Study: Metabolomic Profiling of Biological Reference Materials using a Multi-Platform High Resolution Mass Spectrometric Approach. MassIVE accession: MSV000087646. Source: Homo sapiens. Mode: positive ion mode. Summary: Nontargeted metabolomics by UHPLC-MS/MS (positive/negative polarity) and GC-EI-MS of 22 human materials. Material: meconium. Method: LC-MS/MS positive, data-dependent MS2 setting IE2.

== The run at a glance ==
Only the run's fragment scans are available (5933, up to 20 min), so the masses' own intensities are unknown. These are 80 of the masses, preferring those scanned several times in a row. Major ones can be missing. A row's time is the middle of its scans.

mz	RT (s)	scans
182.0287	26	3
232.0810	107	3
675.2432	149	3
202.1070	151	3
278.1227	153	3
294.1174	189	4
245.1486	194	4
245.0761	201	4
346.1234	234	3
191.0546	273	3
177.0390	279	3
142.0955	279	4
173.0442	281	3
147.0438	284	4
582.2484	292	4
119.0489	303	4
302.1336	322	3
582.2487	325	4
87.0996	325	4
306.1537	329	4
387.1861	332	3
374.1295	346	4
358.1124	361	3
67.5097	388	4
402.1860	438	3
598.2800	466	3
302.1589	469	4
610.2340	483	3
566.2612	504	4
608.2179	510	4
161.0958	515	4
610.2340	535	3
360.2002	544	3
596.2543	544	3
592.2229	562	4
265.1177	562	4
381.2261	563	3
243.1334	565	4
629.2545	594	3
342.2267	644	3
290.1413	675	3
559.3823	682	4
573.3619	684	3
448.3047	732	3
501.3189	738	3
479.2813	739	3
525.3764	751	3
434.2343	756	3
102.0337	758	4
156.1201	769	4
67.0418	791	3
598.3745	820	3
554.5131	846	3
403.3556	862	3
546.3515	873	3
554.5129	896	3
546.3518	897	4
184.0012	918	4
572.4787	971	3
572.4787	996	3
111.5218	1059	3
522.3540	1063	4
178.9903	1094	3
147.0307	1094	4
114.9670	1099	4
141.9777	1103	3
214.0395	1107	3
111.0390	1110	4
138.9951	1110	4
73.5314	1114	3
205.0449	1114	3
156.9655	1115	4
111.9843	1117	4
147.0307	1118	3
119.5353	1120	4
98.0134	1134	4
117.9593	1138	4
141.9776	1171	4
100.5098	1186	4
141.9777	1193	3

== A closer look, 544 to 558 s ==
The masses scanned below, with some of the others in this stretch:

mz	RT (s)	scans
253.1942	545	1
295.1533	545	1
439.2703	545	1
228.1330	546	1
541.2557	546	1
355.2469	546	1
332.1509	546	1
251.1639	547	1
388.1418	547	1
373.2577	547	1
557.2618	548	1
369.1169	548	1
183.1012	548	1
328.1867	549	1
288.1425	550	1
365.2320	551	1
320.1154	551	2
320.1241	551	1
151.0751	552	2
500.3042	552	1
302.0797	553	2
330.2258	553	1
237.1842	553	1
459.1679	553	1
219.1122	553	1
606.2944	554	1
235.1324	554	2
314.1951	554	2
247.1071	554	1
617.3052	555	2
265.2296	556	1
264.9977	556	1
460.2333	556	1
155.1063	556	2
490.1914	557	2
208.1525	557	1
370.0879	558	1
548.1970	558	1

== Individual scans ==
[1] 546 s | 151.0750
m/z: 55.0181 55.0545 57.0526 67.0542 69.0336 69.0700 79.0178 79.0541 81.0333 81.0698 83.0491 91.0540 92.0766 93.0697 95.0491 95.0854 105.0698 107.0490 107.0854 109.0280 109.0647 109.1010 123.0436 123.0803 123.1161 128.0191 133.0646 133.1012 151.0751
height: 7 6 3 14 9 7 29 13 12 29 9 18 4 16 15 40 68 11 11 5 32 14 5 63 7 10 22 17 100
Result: Composition C9H11O2+; not identified further. Possibly formed in the source.
Peaks: 151.0751 precursor; 133.0646 C9H9O+ loss of H2O; 123.0803 C8H11O+ loss of CO; 123.0436 C7H7O2+ loss of C2H4; 109.0647 C7H9O+ loss of C2H2O; 109.0280 C6H5O2+ loss of C3H6; 107.0854 C8H11+ loss of CO2; 107.0490 C7H7O+ loss of C2H4O; 105.0698 C8H9+ loss of CH2O2; 95.0854 C7H11+ loss of C2O2; 95.0491 C6H7O+ loss of C3H4O; 93.0697 C7H9+ loss of C2H2O2; 91.0540 C7H7+ loss of C2H4O2; 83.0491 C5H7O+ loss of C4H4O; 81.0698 C6H9+ loss of C3H2O2; 81.0333 C5H5O+ loss of C4H6O; 79.0541 C6H7+ loss of C3H4O2; 79.0178 C5H3O+ loss of C4H8O; 69.0700 C5H9+ loss of C4H2O2; 69.0336 C4H5O+ loss of C5H6O; 67.0542 C5H7+ loss of C4H4O2; 55.0545 C4H7+ loss of C5H4O2; 55.0181 C3H3O+ loss of C6H8O

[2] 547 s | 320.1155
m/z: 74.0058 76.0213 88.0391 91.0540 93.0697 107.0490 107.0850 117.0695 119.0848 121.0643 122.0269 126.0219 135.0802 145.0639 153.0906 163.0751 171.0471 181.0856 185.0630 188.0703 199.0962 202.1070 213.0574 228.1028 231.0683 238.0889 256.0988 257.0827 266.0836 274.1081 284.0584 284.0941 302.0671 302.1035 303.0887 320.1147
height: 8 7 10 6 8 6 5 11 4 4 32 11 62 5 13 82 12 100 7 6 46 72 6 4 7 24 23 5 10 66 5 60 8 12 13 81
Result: Ion C13H22NO6S+, likely [M+H]+ of C13H21NO6S; structure open.
Peaks: 320.1147 precursor; 303.0887 C13H19O6S+ loss of NH3; 284.0941 C13H18NO4S+ loss of 2 H2O; 266.0836 C13H16NO3S+ loss of 3 H2O; 238.0889 C12H16NO2S+; 231.0683 C10H15O4S+ loss of C3H7NO2; 213.0574 C10H13O3S+; 202.1070 C9H16NO4+; 199.0962 C10H15O4+; 188.0703 C11H10NO2+; 185.0630 C9H13O2S+; 181.0856 C10H13O3+; 171.0471 C8H11O2S+; 163.0751 C10H11O2+; 153.0906 C9H13O2+; 145.0639 C10H9O+; 135.0802 C9H11O+; 126.0219 C2H8NO3S+; 122.0269 C3H8NO2S+; 121.0643 C8H9O+; 119.0848 C9H11+; 117.0695 C9H9+; 107.0850 C8H11+; 107.0490 C7H7O+; 93.0697 C7H9+; 91.0540 C7H7+; 88.0391 C3H6NO2+; 76.0213 C2H6NS+; 74.0058 C2H4NS+

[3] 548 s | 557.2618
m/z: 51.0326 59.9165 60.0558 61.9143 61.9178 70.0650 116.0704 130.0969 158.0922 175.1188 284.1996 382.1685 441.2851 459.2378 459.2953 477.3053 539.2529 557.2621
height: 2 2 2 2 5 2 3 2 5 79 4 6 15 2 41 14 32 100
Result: Mass differences fit H2O to 539.2529, SO3 to 477.3053. Small ions: 158.0922 C6H12N3O2+.

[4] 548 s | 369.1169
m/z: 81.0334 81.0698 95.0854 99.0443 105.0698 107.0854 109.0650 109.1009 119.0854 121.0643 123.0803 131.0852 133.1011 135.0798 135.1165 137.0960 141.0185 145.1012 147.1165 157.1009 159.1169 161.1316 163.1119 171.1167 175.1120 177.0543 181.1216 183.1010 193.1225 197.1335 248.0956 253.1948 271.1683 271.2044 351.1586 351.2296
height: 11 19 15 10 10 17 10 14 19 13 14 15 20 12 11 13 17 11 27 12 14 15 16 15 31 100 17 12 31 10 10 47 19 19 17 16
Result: Ion C17H21O9+, likely [M+H]+ of C17H20O9; structure open.
Peaks: 193.1225 C12H17O2+; 183.1010 C10H15O3+; 181.1216 C11H17O2+; 177.0543 C10H9O3+; 175.1120 C12H15O+; 171.1167 C13H15+; 163.1119 C11H15O+; 161.1316 C12H17+; 159.1169 C12H15+; 157.1009 C12H13+; 147.1165 C11H15+; 145.1012 C11H13+; 141.0185 C6H5O4+; 137.0960 C9H13O+; 135.1165 C10H15+; 135.0798 C9H11O+; 133.1011 C10H13+; 131.0852 C10H11+; 123.0803 C8H11O+; 121.0643 C8H9O+; 119.0854 C9H11+; 109.1009 C8H13+; 109.0650 C7H9O+; 107.0854 C8H11+; 105.0698 C8H9+; 99.0443 C5H7O2+; 95.0854 C7H11+; 81.0698 C6H9+; 81.0334 C5H5O+

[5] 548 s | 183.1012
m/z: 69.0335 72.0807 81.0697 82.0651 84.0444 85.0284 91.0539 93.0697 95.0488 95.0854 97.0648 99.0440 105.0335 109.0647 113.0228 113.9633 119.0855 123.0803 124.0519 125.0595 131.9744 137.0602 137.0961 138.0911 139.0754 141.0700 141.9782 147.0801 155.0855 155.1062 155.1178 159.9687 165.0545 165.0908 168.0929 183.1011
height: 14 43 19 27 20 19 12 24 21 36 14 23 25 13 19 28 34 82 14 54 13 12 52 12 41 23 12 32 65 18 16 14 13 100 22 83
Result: Composition C10H15O3+; not identified further.
Peaks: 183.1011 precursor; 165.0908 C10H13O2+ loss of H2O; 155.1062 C9H15O2+ loss of CO; 147.0801 C10H11O+ loss of 2 H2O; 139.0754 C8H11O2+ loss of C2H4O; 137.0961 C9H13O+ loss of CH2O2; 137.0602 C8H9O2+ loss of C2H6O; 125.0595 C7H9O2+ loss of C3H6O; 124.0519 C7H8O2+•; 123.0803 C8H11O+ loss of C2H4O2; 119.0855 C9H11+ loss of CH2O2 + H2O; 113.0228 C5H5O3+ loss of C5H10; 109.0647 C7H9O+ loss of C3H6O2; 105.0335 C7H5O+; 99.0440 C5H7O2+ loss of C5H8O; 97.0648 C6H9O+ loss of C4H6O2; 95.0854 C7H11+ loss of C3H4O3; 95.0488 C6H7O+ loss of C4H8O2; 93.0697 C7H9+ loss of C3H6O3; 91.0539 C7H7+ loss of C3H8O3; 85.0284 C4H5O2+ loss of C6H10O; 81.0697 C6H9+; 69.0335 C4H5O+

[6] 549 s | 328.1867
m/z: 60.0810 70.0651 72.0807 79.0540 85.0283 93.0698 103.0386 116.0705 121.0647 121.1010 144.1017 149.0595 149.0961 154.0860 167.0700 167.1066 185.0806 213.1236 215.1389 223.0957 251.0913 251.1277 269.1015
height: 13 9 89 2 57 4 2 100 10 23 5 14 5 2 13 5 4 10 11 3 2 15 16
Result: Tentative composition C15H26N3O5+. This ion alone may not settle the call.
Peaks: 251.1277 C14H19O4+ loss of CH7N3O; 215.1389 C10H19N2O3+; 213.1236 C10H17N2O3+; 167.1066 C10H15O2+; 167.0700 C9H11O3+; 149.0961 C10H13O+; 149.0595 C9H9O2+; 144.1017 C7H14NO2+; 121.1010 C9H13+; 121.0647 C8H9O+; 116.0705 C5H10NO2+; 93.0698 C7H9+; 85.0283 C4H5O2+; 72.0807 C4H10N+; 70.0651 C4H8N+; 60.0810 C3H10N+

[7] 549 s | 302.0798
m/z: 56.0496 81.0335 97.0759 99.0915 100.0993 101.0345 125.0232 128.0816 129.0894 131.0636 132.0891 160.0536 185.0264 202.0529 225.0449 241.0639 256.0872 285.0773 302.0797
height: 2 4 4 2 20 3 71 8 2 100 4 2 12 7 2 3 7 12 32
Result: [M+H]+ of C11H15N3O5S, probably CNC(=C[N+](=O)[O-])NCCSCc1ccc(C(=O)O)o1. Likely class: Furans.
Peaks: 302.0797 precursor; 285.0773 C11H15N3O4S+•; 202.0529 C8H12NO3S+ (piece *NCCSCc1ccc(C(=O)O)o1); 185.0264 C8H9O3S+ (piece *CCSCc1ccc(C(=O)O)o1); 131.0636 C5H11N2S+; 128.0816 C5H10N3O+; 125.0232 C6H5O3+ (piece *Cc1ccc(C(=O)O)o1); 81.0335 C5H5O+
Chance of each structure for C11H15N3O5S [M+H]+: CNC(=C[N+](=O)[O-])NCCSCc1ccc(C(=O)O)o1, p=75%; other, p=25%

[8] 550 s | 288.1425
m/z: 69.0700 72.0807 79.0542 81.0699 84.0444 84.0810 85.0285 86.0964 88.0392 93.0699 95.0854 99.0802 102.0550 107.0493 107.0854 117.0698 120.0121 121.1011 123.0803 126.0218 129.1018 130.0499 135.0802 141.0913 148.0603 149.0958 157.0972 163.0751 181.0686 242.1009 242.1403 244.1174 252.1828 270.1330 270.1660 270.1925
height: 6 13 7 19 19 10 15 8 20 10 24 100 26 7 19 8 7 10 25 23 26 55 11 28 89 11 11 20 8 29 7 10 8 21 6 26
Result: Candidate ion formulas, none certain: C13H22NO6+ 0.75. The first would be C13H21NO6 as [M+H]+. Under C13H22NO6+: peaks explained: 270.1330 C13H20NO5+, 244.1174 C11H18NO5+, 163.0751 C10H11O2+, 149.0958 C10H13O+, 148.0603 C5H10NO4+, 141.0913 C8H13O2+, 135.0802 C9H11O+, 130.0499 C5H8NO3+, 123.0803 C8H11O+, 121.1011 C9H13+, 117.0698 C9H9+, 107.0854 C8H11+, 107.0493 C7H7O+, 102.0550 C4H8NO2+, 99.0802 C6H11O+, 95.0854 C7H11+, 93.0699 C7H9+, 88.0392 C3H6NO2+, 86.0964 C5H12N+, 85.0285 C4H5O2+, 84.0810 C5H10N+, 84.0444 C4H6NO+, 81.0699 C6H9+, 79.0542 C6H7+, 72.0807 C4H10N+, 69.0700 C5H9+. Mass differences fit H2O to 270.1330, C2H6O to 242.1009.

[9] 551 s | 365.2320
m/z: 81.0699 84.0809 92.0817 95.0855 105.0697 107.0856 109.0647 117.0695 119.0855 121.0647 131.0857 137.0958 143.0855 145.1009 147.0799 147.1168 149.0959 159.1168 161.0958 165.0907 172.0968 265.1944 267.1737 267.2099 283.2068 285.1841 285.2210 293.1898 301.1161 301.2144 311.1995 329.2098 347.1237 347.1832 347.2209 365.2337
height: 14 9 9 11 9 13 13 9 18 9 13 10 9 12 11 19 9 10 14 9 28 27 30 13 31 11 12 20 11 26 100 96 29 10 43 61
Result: Composition C21H33O5+; not identified further.
Peaks: 365.2337 precursor; 347.2209 C21H31O4+ loss of H2O; 329.2098 C21H29O3+ loss of 2 H2O; 311.1995 C21H27O2+ loss of 3 H2O; 293.1898 C21H25O+; 285.2210 C20H29O+ loss of CH4O4; 285.1841 C19H25O2+; 267.2099 C20H27+; 267.1737 C19H23O+; 265.1944 C20H25+; 165.0907 C10H13O2+; 161.0958 C11H13O+; 159.1168 C12H15+; 149.0959 C10H13O+; 147.1168 C11H15+; 147.0799 C10H11O+; 145.1009 C11H13+; 143.0855 C11H11+; 137.0958 C9H13O+; 131.0857 C10H11+; 121.0647 C8H9O+; 119.0855 C9H11+; 117.0695 C9H9+; 109.0647 C7H9O+; 107.0856 C8H11+; 105.0697 C8H9+; 95.0855 C7H11+; 81.0699 C6H9+

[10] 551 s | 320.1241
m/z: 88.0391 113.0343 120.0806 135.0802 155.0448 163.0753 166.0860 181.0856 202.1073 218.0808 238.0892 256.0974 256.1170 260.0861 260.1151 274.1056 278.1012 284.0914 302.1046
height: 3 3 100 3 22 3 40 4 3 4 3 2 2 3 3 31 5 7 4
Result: Small ions: 155.0448 C6H7N2O3+, 120.0806 C8H10N+. Often a marker: 120.0806 (phenylalanine immonium); isomers are possible.

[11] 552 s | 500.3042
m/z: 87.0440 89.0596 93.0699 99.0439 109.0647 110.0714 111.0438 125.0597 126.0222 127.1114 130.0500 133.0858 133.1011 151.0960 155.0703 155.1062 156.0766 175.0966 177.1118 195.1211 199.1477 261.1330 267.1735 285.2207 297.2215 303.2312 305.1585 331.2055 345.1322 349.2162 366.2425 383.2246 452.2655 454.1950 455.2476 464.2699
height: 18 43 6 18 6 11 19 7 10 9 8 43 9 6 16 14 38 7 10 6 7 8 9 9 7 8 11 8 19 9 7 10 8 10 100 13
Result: Mass differences fit C2H7N to 455.2476. Small ions: 156.0766 C6H10N3O2+, 155.1062 C9H15O2+, 155.0703 C8H11O3+, 133.1011 C10H13+, 133.0858 C6H13O3+, 130.0500 C5H8NO3+, 127.1114 C8H15O+, 125.0597 C7H9O2+, 111.0438 C6H7O2+, 110.0714 C5H8N3+, 109.0647 C7H9O+, 99.0439 C5H7O2+, 93.0699 C7H9+, 89.0596 C4H9O2+, 87.0440 C4H7O2+. Often a marker: 133.0858 (polyethylene glycol unit), 89.0596 (polyethylene glycol unit); isomers are possible.

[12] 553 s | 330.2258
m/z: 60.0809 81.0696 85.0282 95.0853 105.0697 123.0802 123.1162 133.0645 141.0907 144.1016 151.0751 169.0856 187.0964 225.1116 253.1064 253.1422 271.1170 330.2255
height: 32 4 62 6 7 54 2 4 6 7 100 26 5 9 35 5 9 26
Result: Fragments are those of a acylcarnitine. Mass fits CAR 10:1;O, C17H31NO5, as [M+H]+.
Peaks: 330.2255 precursor; 253.1422 C14H21O4+; 187.0964 C9H15O4+; 169.0856 C9H13O3+; 151.0751 C9H11O2+; 144.1016 C7H14NO2+; 141.0907 C8H13O2+; 133.0645 C9H9O+; 123.0802 C8H11O+; 105.0697 C8H9+; 95.0853 C7H11+; 85.0282 C4H5O2+; 60.0809 C3H10N+

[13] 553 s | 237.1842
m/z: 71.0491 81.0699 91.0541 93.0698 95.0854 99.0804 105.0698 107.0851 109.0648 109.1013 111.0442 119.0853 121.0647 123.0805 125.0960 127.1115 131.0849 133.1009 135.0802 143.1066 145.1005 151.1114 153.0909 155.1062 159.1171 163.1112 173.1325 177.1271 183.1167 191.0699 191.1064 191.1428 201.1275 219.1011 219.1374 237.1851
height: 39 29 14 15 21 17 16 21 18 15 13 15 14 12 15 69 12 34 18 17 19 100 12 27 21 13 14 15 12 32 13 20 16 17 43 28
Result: Ion C15H25O2+, likely [M+H]+ of C15H24O2; structure open.
Peaks: 237.1851 precursor; 191.1428 C13H19O+ loss of C2H6O; 177.1271 C12H17O+ loss of C3H8O; 173.1325 C13H17+; 163.1112 C11H15O+ loss of C4H10O; 159.1171 C12H15+; 155.1062 C9H15O2+ loss of C6H10; 153.0909 C9H13O2+ loss of C6H12; 151.1114 C10H15O+ loss of C5H10O; 143.1066 C8H15O2+ loss of C7H10; 135.0802 C9H11O+; 133.1009 C10H13+; 127.1115 C8H15O+; 125.0960 C8H13O+; 123.0805 C8H11O+; 121.0647 C8H9O+; 119.0853 C9H11+; 111.0442 C6H7O2+; 109.1013 C8H13+; 109.0648 C7H9O+; 107.0851 C8H11+; 105.0698 C8H9+; 99.0804 C6H11O+; 95.0854 C7H11+; 93.0698 C7H9+; 91.0541 C7H7+; 81.0699 C6H9+; 71.0491 C4H7O+

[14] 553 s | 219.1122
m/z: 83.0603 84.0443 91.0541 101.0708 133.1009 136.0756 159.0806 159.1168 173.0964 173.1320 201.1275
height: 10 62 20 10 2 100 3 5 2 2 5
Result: Composition C12H15N2O2+; not identified further.
Peaks: 136.0756 C8H10NO+ loss of C4H5NO; 101.0708 C4H9N2O+; 91.0541 C7H7+; 84.0443 C4H6NO+; 83.0603 C4H7N2+

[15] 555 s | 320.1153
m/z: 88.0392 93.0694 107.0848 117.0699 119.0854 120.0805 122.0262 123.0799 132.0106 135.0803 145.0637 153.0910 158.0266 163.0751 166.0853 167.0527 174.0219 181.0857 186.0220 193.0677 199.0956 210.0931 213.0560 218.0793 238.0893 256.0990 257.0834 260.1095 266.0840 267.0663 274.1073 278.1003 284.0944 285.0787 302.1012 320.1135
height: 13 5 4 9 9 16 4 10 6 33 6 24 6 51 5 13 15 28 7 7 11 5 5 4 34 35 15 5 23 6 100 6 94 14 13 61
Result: Likely metal adduct ion.

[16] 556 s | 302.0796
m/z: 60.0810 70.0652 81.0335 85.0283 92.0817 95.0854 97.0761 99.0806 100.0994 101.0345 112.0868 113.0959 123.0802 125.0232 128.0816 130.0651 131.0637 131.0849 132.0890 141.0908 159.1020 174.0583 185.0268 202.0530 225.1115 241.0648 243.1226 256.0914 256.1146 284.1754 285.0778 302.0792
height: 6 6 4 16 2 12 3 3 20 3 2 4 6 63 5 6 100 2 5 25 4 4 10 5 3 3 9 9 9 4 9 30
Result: [M+H]+ of C11H15N3O5S, probably CNC(=C[N+](=O)[O-])NCCSCc1ccc(C(=O)O)o1.
Peaks: 302.0792 precursor; 202.0530 C8H12NO3S+ (piece *NCCSCc1ccc(C(=O)O)o1); 185.0268 C8H9O3S+ (piece *CCSCc1ccc(C(=O)O)o1); 174.0583 C7H12NO2S+; 141.0908 C8H13O2+; 131.0637 C5H11N2S+; 130.0651 C9H8N+; 128.0816 C5H10N3O+; 125.0232 C6H5O3+ (piece *Cc1ccc(C(=O)O)o1); 123.0802 C8H11O+; 113.0959 C7H13O+; 95.0854 C7H11+; 85.0283 C4H5O2+; 81.0335 C5H5O+; 70.0652 C4H8N+; 60.0810 C3H10N+
Chance of each structure for C11H15N3O5S [M+H]+: CNC(=C[N+](=O)[O-])NCCSCc1ccc(C(=O)O)o1, p=72%; other, p=28%

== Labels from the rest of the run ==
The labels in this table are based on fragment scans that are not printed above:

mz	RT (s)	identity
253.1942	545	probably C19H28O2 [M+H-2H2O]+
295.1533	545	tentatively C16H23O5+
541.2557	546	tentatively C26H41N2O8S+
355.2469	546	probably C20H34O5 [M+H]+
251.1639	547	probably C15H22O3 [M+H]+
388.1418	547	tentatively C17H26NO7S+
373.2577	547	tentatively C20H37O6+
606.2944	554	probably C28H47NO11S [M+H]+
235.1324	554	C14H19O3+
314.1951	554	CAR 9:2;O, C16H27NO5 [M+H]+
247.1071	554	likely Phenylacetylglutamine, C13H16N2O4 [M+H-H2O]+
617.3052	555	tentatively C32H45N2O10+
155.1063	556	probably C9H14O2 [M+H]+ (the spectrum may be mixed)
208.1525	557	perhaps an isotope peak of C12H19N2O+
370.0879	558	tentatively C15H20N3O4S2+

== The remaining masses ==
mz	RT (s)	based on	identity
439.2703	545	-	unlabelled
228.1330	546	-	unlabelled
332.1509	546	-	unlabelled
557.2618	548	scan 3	unlabelled
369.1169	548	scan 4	probably C17H20O9 [M+H]+
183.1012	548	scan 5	C10H15O3+
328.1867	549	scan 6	tentatively C15H26N3O5+
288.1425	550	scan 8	unlabelled
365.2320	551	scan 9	C21H33O5+
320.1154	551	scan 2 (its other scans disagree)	probably C13H21NO6S [M+H]+
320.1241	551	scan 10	unlabelled
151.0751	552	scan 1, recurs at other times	C9H11O2+ (perhaps background, or a peak's tail)
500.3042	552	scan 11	unlabelled
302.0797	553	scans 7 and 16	likely CNC(=C[N+](=O)[O-])NCCSCc1ccc(C(=O)O)o1, C11H15N3O5S [M+H]+
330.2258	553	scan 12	CAR 10:1;O, C17H31NO5 [M+H]+
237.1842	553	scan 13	probably C15H24O2 [M+H]+
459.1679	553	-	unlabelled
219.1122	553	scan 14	C12H15N2O2+
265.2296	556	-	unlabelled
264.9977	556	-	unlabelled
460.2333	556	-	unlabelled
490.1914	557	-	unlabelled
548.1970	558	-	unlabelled